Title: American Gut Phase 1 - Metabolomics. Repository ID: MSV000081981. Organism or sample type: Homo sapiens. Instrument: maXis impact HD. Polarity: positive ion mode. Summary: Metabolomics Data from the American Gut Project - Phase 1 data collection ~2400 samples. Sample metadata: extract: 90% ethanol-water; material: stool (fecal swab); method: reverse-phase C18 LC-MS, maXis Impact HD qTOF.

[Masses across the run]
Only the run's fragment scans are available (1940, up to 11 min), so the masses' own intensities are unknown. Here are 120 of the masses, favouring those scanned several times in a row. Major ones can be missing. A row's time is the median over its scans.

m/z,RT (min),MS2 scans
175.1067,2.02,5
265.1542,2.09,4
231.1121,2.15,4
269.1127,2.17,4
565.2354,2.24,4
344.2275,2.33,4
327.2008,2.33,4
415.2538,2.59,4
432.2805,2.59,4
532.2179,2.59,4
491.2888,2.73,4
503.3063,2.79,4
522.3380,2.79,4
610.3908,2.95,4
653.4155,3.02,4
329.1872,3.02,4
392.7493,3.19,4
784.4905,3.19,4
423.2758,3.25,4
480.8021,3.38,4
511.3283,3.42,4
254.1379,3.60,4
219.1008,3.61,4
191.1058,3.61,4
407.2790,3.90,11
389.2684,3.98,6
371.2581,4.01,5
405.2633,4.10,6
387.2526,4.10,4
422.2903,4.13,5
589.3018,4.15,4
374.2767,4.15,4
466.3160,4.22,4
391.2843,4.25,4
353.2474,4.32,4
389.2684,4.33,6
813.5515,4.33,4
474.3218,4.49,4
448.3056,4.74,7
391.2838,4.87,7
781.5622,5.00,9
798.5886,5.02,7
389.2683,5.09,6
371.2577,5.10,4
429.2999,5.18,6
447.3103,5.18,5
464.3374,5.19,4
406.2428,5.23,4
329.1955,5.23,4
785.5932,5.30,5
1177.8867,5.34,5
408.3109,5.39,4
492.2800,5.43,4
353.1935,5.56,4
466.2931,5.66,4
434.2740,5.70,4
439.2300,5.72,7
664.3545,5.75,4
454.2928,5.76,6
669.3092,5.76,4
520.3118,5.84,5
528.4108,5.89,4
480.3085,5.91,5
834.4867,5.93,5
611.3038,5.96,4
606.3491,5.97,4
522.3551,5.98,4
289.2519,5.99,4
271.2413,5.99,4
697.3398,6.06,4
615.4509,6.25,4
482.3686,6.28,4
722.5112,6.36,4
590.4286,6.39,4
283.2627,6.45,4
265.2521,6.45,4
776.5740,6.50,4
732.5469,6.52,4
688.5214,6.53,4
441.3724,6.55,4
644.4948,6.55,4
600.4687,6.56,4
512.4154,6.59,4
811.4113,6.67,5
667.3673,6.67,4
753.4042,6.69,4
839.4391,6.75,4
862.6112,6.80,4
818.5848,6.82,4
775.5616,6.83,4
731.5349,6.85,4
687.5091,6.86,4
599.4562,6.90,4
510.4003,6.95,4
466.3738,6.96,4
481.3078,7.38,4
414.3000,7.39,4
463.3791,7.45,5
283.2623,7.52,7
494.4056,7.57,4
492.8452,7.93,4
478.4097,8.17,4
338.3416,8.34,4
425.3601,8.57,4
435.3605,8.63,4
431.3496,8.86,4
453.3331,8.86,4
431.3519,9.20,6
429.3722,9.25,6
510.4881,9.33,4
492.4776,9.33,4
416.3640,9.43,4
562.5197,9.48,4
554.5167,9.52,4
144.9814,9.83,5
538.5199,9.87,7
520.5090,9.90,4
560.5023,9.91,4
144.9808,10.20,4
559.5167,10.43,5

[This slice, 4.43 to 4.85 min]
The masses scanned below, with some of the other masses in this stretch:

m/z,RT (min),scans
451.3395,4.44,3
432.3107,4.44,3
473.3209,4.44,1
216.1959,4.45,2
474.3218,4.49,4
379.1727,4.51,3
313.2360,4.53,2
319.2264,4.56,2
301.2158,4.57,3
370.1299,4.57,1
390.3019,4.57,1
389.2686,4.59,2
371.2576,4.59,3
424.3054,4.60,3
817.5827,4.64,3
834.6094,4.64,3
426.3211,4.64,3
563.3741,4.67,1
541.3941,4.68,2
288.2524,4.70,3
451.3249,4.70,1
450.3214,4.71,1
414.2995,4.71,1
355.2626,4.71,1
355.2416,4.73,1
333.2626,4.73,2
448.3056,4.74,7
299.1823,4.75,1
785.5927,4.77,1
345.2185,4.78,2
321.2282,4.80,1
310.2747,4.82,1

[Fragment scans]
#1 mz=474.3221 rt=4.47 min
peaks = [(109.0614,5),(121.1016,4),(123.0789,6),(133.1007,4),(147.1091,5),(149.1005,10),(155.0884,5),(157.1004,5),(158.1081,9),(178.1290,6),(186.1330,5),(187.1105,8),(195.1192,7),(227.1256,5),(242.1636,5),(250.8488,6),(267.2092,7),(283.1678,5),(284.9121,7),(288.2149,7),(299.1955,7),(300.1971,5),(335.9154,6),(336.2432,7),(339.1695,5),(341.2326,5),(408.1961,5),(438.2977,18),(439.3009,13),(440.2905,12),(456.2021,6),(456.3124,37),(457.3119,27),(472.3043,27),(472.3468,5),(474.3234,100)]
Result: Neutral losses: 2 H2O to 438.2977. By mass alone: 157.1004 C12H13+, 133.1007 C10H13+.

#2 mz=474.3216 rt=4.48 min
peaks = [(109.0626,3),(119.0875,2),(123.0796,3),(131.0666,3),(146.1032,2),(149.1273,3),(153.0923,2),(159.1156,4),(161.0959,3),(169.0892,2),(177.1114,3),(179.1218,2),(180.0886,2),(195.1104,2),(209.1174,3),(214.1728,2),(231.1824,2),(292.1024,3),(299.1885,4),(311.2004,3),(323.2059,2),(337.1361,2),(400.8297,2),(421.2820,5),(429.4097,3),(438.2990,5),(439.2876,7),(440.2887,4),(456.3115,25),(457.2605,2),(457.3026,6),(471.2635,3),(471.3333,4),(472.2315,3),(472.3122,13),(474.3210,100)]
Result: Neutral losses: 2 H2O to 438.2990. By mass alone: 159.1156 C12H15+, 149.1273 C6H17N2O2+.

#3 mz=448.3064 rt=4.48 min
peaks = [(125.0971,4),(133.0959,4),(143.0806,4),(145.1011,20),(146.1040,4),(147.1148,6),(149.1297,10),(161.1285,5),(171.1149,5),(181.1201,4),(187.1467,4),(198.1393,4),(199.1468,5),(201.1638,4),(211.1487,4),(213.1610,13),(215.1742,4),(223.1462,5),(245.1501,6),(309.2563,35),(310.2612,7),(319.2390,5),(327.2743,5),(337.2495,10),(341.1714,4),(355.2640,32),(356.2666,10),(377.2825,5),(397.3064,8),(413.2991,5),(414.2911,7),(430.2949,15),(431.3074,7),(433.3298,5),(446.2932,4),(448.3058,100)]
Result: Composition C26H42NO5+; not identified further. A better scan would help confirm this.

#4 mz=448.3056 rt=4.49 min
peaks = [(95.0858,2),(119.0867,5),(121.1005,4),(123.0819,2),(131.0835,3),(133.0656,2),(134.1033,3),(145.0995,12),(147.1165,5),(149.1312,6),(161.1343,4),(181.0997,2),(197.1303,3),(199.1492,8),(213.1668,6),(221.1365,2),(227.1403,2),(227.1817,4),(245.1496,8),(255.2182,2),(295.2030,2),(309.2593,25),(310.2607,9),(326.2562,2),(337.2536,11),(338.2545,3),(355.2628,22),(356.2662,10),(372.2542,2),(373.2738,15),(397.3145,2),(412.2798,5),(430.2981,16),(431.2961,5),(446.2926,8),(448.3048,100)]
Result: Composition C26H42NO5+; not identified further. A better scan would help confirm this.

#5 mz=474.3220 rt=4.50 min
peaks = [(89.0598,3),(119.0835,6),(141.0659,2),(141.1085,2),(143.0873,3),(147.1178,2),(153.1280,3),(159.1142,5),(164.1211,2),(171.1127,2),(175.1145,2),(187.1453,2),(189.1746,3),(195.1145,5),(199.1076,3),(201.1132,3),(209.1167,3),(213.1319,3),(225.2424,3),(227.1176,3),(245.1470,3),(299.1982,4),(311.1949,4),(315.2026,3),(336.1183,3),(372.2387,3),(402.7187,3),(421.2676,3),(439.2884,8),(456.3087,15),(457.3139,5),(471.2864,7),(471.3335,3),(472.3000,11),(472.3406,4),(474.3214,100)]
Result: Best ion formula, uncertain: C28H44NO5+.

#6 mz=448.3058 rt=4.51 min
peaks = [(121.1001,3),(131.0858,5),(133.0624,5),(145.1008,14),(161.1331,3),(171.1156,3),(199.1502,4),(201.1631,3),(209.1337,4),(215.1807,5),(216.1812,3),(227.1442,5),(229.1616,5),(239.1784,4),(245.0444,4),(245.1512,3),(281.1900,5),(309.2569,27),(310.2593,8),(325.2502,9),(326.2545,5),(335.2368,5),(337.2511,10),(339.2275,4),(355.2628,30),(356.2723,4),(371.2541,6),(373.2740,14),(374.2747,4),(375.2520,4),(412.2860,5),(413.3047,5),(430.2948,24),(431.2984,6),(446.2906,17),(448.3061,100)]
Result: C26H42NO5+; most likely C26H41NO5 as [M+H]+. No structure assigned. A better scan would help confirm this.
Peak formulas, by exact mass: 121.1001 C9H13+; 131.0858 C10H11+; 145.1008 C11H13+; 171.1156 C13H15+; 201.1631 C15H21+; 239.1784 C18H23+; 245.1512 C16H21O2+; 309.2569 C23H33+ loss of C3H9NO5; 325.2502 C23H33O+ loss of C3H9NO4; 335.2368 C24H31O+; 337.2511 C24H33O+; 355.2628 C24H35O2+ loss of C2H7NO3; 375.2520 C23H35O4+ loss of C3H7NO; 430.2948 C26H40NO4+ loss of H2O; 448.3061 C26H42NO5+ precursor
Chance of each structure for C26H41NO5 [M+H]+: 7-oxo-glycolithocholate, CC(CCC(=O)NCC(=O)O)C1CCC2C3C(=O)CC4CC(O)CCC4(C)C3CCC12C 12%; CC(CCC(=O)NCC(=O)O)C1CCC2C3CCC4CC(O)CCC4(C)C3CC(=O)C12C (in silico) 7%; something else 81%

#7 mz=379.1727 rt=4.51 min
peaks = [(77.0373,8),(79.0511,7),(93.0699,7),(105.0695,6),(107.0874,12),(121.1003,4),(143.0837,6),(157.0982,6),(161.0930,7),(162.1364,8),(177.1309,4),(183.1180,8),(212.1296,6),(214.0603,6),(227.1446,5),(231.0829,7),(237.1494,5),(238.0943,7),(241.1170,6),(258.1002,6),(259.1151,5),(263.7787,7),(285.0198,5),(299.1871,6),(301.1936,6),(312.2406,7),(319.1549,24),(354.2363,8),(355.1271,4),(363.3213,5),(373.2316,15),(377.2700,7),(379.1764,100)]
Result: By mass alone: 121.1003 C9H13+, 105.0695 C8H9+, 93.0699 C7H9+, 77.0373 C6H5+.

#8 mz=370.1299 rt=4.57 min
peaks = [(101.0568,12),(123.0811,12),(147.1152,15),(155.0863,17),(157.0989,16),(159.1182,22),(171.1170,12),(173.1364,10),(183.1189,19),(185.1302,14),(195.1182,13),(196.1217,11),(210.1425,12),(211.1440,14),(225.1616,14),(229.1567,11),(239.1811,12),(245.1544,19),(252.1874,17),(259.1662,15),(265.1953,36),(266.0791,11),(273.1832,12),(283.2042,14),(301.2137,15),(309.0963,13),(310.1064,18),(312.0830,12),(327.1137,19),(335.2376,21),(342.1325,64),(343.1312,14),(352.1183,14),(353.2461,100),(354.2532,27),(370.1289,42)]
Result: Best ion formula, uncertain: C20H20NO6+. A better scan would help confirm this. Much of the strong signal is not assigned to this ion.

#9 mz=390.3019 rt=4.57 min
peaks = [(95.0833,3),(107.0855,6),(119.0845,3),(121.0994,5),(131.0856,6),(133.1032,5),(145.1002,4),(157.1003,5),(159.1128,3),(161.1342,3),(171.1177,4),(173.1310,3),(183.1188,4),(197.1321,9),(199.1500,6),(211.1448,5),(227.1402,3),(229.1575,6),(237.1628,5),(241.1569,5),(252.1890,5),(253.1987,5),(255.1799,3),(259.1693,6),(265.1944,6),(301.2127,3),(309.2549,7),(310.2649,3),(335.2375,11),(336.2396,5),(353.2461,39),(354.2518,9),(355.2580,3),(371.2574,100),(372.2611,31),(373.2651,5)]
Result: Composition C24H40NO3+; not identified further. A better scan would help confirm this. Much of the strong signal is not assigned to this ion.

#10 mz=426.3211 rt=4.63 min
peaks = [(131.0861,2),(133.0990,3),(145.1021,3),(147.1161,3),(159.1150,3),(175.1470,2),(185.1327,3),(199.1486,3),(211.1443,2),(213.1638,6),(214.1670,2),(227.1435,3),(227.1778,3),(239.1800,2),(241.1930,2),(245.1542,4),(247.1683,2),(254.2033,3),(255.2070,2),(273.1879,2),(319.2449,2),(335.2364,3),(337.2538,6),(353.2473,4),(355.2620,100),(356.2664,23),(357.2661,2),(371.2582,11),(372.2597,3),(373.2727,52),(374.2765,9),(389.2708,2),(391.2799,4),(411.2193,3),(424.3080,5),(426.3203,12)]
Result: [M+NH4]+, C24H40O5, CC(CCC(=O)O)C1CCC2C3C(O)CC4CC(O)CCC4(C)C3CC(O)C12C, cholic acid [level 2].
Peak formulas, by exact mass: 147.1161 C11H15+; 159.1150 C12H15+; 227.1778 C17H23+; 319.2449 C17H35O5+ loss of C7H9N; 355.2620 C24H35O2+; 373.2727 C24H37O3+ loss of 2 H2O + NH3; 426.3203 C24H44NO5+ precursor

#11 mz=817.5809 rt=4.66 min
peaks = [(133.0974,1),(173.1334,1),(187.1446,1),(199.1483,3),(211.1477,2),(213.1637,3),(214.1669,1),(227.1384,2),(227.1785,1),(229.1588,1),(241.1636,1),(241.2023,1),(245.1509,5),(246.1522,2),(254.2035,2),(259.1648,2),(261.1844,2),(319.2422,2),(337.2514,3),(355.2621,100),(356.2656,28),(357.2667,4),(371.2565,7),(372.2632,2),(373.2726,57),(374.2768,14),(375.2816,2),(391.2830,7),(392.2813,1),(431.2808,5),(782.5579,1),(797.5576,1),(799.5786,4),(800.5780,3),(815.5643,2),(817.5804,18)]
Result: Elutes with scan 10, and the two masses fit one molecule, C24H40O5, as [M+NH4]+ there and [2M+H]+ here. The ion is then C48H81O10+.
Peak formulas, by exact mass: 355.2621 C24H35O2+; 371.2565 C24H35O3+; 373.2726 C24H37O3+; 391.2830 C24H39O4+; 817.5804 C48H81O10+ precursor

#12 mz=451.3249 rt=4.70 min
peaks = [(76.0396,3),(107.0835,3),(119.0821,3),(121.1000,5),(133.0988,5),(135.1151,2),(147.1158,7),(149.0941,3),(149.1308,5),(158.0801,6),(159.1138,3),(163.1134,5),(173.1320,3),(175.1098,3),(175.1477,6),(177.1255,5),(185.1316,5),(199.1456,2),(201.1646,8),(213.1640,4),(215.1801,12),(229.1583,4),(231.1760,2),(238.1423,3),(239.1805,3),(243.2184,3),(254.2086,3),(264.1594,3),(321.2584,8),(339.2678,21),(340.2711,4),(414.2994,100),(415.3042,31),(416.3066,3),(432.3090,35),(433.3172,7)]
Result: [M+H]+ of C26H43NO5: Glycoursodeoxycholic acid, CC(CCC(=O)NCC(=O)O)C1CCC2C3C(O)CC4CC(O)CCC4(C)C3CCC12C, or an isomer much like it. What was isolated is the M+1 isotope of that ion.

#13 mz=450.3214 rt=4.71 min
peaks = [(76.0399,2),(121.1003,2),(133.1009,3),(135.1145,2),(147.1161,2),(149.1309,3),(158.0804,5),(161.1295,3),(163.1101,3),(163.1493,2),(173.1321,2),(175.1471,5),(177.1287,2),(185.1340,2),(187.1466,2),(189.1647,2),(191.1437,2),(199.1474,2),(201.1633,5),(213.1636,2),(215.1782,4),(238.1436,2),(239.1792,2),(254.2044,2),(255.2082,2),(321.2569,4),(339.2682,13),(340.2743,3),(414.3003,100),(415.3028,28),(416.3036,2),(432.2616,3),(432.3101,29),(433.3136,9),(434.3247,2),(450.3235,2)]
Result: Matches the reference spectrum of Glycoursodeoxycholic acid. Formula C26H43NO5, ion [M+H]+, structure CC(CCC(=O)NCC(=O)O)C1CCC2C3C(O)CC4CC(O)CCC4(C)C3CCC12C.
Peak formulas, by exact mass: 121.1003 C9H13+; 147.1161 C11H15+; 158.0804 C7H12NO3+ from *C(C)CCC(=O)NCC(=O)O; 163.1101 C11H15O+; 173.1321 C13H17+; 175.1471 C13H19+; 187.1466 C14H19+; 199.1474 C15H19+; 201.1633 C15H21+; 213.1636 C16H21+; 215.1782 C16H23+; 238.1436 C13H20NO3+; 239.1792 C18H23+; 321.2569 C24H33+; 339.2682 C24H35O+; 414.3003 C26H40NO3+ loss of 2 H2O; 432.3101 C26H42NO4+ loss of H2O; 450.3235 C26H44NO5+ precursor

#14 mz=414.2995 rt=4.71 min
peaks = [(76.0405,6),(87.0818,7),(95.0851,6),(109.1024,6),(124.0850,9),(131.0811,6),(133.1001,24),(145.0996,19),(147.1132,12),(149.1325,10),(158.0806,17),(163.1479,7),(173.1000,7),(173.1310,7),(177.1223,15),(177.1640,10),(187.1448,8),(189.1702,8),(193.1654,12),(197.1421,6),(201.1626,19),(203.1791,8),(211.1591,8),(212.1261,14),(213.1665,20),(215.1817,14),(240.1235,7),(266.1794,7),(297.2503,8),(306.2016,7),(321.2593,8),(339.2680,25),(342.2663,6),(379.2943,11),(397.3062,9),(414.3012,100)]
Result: By mass alone: 173.1310 C13H17+, 163.1479 C12H19+, 158.0806 C7H12NO3+, 149.1325 C11H17+, 145.0996 C11H13+, 133.1001 C10H13+, 131.0811 C5H11N2O2+, 95.0851 C7H11+.

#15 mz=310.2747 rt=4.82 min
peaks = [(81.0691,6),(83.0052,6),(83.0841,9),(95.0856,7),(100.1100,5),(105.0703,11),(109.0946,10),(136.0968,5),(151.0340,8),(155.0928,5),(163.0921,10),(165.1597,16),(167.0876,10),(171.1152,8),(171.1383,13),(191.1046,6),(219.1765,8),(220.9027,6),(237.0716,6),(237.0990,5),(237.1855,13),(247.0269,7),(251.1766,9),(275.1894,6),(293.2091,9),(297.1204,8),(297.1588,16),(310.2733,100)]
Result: Best ion formula, uncertain: C19H36NO2+.

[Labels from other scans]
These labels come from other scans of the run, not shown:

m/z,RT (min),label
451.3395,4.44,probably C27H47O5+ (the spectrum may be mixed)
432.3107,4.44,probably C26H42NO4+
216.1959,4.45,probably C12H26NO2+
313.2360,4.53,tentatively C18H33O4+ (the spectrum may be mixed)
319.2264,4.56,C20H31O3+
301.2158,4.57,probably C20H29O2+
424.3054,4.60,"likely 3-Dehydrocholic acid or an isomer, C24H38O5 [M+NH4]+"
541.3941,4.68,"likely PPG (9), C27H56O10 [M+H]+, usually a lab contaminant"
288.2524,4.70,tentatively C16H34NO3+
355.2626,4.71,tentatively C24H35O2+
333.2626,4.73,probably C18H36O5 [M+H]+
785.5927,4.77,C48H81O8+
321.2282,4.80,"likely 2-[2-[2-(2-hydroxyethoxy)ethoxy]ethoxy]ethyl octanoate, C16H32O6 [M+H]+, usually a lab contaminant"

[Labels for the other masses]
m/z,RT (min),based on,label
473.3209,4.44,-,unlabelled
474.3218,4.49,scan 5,tentatively C28H44NO5+
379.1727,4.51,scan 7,unlabelled
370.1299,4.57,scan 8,tentatively C20H20NO6+ (the spectrum may be mixed)
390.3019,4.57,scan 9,probably C24H40NO3+ (the spectrum may be mixed)
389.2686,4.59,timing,probably [M+H-H2O]+ of the molecule that gives 424.3054 (likely 3-Dehydrocholic acid or an isomer)
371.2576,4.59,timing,probably [M+H-2H2O]+ of the molecule that gives 424.3054 (likely 3-Dehydrocholic acid or an isomer)
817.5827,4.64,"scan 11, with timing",probably [2M+H]+ of the molecule that gives 426.3211 (putatively cholic acid)
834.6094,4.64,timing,probably [2M+NH4]+ of the molecule that gives 426.3211 (putatively cholic acid)
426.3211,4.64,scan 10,"putatively cholic acid, C24H40O5 [M+NH4]+"
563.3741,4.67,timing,"probably [M+Na]+ of the molecule that gives 541.3941 (likely PPG (9)), usually a lab contaminant"
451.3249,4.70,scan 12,perhaps an isotope peak of C26H44NO5+
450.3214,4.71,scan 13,"putatively Glycoursodeoxycholic acid, C26H43NO5 [M+H]+"
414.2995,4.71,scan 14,unlabelled
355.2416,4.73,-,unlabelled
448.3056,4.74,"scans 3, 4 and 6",probably C26H41NO5 [M+H]+
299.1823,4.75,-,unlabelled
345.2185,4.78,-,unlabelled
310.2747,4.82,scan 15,tentatively C19H36NO2+

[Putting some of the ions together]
- At 4.60 min, 3 masses probably come from one molecule, likely 3-Dehydrocholic acid or an isomer (C24H38O5): 424.3054 [M+NH4]+, 389.2686 [M+H-H2O]+ and 371.2576 [M+H-2H2O]+.
- At 4.64 min, 3 masses probably come from one molecule, putatively cholic acid (C24H40O5): 426.3211 [M+NH4]+, 817.5827 [2M+H]+ and 834.6094 [2M+NH4]+.
- At 4.68 min, 2 masses probably come from one molecule, likely PPG (9) (C27H56O10), usually a lab contaminant: 541.3941 [M+H]+ and 563.3741 [M+Na]+.